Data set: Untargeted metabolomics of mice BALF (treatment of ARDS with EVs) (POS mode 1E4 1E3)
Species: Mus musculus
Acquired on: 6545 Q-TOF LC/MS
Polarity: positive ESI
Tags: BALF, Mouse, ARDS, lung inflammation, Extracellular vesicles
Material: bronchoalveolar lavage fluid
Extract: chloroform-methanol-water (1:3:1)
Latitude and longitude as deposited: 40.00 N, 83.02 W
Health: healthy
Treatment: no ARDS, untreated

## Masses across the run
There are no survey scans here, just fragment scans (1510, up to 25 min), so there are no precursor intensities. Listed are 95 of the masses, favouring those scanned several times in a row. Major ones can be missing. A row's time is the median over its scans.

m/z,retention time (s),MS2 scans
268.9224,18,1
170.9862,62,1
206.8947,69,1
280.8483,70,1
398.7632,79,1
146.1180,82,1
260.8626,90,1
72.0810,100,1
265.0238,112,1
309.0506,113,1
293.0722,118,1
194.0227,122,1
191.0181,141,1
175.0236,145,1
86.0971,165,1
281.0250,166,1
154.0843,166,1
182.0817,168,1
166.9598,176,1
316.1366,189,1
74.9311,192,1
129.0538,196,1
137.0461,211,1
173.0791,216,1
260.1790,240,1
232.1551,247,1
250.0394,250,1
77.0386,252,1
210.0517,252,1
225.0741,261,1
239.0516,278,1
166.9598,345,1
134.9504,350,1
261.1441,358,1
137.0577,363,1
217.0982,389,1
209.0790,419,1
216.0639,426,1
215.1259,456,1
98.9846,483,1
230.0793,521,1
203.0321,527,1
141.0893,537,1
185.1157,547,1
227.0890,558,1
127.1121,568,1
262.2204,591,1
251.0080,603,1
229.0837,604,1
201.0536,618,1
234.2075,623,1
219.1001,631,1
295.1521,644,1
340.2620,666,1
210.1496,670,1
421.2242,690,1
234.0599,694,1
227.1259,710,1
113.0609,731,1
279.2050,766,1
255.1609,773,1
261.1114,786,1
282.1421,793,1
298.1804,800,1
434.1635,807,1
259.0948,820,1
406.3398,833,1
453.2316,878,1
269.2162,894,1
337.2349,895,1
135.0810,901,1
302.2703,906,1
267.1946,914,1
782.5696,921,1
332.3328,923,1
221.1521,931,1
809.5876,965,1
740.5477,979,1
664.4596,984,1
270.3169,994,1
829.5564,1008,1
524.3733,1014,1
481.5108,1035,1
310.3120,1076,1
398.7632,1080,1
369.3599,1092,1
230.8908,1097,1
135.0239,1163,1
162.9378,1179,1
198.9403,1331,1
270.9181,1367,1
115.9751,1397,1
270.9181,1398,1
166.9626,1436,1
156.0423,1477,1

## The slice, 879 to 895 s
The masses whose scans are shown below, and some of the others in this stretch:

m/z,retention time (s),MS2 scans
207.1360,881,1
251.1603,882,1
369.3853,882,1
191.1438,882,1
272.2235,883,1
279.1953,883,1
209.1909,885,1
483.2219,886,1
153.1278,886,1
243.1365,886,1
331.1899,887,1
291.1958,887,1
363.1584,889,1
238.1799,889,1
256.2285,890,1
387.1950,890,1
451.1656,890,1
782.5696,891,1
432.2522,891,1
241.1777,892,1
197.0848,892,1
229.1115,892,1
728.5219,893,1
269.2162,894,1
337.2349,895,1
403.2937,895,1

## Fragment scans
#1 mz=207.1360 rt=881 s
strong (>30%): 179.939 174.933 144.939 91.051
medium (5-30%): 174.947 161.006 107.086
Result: The ion is C11H20NaO2+. This ion alone may not settle the call. Some main peaks are unassigned, so the spectrum may be mixed.

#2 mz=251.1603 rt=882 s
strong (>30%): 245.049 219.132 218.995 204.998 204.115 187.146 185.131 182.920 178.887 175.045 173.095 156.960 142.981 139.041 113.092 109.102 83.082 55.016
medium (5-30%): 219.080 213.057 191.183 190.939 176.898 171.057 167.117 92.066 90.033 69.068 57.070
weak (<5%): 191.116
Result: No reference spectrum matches. No formula scored well. Mass differences fit CH4O to 219.132.

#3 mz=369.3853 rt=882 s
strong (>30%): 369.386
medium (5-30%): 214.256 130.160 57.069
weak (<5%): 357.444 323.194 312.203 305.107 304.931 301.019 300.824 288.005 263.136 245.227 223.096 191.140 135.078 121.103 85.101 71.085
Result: Best ion formula, uncertain: C23H49N2O+. A better scan would help confirm this.

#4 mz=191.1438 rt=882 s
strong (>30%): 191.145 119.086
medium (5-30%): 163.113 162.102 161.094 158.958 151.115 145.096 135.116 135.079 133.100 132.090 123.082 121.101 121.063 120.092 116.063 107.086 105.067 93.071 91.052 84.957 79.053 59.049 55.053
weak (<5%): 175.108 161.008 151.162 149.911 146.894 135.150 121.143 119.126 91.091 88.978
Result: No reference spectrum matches. No formula scored well. Mass differences fit C2H4 to 163.113, C5H8 to 123.082.

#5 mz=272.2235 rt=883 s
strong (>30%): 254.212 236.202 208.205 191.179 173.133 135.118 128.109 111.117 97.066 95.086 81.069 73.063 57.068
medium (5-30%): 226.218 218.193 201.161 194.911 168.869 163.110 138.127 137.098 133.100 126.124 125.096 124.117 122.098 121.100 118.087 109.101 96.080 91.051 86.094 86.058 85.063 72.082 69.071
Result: The ion is C15H30NO3+.

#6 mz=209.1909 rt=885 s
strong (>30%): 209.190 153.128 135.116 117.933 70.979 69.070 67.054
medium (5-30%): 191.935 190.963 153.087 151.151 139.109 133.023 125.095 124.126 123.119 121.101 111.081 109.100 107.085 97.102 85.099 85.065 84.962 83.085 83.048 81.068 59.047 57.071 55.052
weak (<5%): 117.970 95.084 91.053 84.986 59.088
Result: The ion is C14H25O+.

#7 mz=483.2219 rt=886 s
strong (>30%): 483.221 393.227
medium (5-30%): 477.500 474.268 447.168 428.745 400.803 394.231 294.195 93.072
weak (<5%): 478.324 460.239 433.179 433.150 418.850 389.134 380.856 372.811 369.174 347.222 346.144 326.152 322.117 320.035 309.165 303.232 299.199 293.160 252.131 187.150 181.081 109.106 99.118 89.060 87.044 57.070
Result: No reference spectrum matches. Candidate ion formulas, none certain: C22H36NaO10+, score 0.10.

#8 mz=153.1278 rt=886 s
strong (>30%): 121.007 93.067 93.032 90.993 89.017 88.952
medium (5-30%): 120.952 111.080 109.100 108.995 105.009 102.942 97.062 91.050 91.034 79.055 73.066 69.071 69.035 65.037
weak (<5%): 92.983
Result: Best ion formula, uncertain: C10H17O+. Some main peaks are unassigned, so the spectrum may be mixed.

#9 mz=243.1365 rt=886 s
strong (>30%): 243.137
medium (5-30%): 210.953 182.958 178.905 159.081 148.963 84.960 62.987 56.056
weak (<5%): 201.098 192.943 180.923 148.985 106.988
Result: The ion is C14H20NaO2+. This ion alone may not settle the call.

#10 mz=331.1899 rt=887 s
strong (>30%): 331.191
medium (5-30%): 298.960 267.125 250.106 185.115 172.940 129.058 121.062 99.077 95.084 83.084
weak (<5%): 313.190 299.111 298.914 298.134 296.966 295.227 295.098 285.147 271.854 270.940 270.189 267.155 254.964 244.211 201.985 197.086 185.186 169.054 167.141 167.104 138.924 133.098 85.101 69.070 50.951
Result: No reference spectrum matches. No formula scored well. Mass differences fit C2H6O to 285.147.

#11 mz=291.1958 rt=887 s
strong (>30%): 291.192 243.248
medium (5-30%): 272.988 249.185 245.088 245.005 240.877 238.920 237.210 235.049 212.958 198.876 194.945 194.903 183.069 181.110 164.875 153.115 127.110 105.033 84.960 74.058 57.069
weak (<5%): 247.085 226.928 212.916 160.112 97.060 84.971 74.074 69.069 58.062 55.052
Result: Best ion formula, uncertain: C16H28NaO3+. This ion alone may not settle the call.

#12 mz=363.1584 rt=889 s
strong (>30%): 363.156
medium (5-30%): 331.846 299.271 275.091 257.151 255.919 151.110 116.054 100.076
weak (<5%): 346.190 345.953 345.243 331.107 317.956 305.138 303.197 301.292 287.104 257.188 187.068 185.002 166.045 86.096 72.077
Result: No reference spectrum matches. No formula scored well.

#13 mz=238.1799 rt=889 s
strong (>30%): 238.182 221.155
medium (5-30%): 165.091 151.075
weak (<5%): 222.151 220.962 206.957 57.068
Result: Best ion formula, uncertain: C14H24NO2+. A better scan would help confirm this.

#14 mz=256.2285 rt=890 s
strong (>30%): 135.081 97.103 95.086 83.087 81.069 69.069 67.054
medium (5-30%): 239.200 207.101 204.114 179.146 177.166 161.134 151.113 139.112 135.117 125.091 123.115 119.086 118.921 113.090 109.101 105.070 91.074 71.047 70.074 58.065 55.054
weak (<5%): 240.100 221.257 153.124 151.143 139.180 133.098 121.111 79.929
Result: The ion is C15H30NO2+.

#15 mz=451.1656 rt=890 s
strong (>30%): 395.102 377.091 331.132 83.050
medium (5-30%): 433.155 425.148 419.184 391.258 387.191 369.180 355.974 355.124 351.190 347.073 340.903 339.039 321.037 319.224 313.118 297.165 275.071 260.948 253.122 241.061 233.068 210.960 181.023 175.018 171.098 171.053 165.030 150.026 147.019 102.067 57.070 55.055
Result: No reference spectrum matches. Candidate ion formulas, none certain: C28H23N2O4+, score 0.36; C20H27N4O6S+, score 0.08. Mass differences fit H2O to 433.155, C4H8 to 395.102.

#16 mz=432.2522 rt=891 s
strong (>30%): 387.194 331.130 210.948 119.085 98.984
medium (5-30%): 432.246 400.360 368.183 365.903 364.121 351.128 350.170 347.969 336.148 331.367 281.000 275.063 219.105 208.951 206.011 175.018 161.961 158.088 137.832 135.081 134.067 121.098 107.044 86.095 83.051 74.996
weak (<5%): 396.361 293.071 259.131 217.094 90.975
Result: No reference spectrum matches. No formula scored well. Mass differences fit C2H7N to 387.194.

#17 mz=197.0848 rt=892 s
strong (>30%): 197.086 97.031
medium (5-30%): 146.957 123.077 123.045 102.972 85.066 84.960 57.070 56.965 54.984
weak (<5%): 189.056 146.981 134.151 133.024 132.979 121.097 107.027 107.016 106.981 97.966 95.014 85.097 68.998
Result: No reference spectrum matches. No formula scored well.

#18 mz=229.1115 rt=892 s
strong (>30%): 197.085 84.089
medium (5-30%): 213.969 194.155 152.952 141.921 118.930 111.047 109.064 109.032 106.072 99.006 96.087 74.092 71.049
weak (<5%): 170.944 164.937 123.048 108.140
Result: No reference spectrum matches. No formula scored well. Mass differences fit CH4O to 197.085.

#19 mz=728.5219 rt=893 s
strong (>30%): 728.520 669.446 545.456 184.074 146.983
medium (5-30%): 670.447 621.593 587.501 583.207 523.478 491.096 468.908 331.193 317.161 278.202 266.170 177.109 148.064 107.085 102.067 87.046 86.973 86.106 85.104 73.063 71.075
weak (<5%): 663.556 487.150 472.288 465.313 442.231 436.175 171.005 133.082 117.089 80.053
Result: Best ion formula, uncertain: C38H76NNaO8P+. Class: Glycerophospholipids.
Annotated peaks:
- 107.085 = C8H11+
- 587.501 = C36H68NaO4+
- 669.446 = C35H67NaO8P+ loss of C3H9N
- 728.520 = C38H76NNaO8P+ (precursor)

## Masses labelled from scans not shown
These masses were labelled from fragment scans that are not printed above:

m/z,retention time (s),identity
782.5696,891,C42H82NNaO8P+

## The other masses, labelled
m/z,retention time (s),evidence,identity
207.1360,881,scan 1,probably C11H20NaO2+ (the spectrum may be mixed)
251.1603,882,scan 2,unknown
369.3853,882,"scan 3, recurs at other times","tentatively C23H49N2O+ (perhaps background, or a peak's tail)"
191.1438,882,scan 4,unknown
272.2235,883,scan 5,probably C15H30NO3+
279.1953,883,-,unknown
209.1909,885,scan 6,probably C14H25O+
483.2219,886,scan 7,unknown
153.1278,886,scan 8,tentatively C10H17O+ (the spectrum may be mixed)
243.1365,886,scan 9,probably C14H20NaO2+
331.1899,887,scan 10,unknown
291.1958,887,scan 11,tentatively C16H28NaO3+
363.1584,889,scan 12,unknown
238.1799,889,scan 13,tentatively C14H24NO2+
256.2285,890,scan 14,probably C15H30NO2+
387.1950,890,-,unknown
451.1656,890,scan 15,unknown
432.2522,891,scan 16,unknown
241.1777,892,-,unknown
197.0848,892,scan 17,unknown
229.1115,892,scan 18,unknown
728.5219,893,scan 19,tentatively C38H76NNaO8P+
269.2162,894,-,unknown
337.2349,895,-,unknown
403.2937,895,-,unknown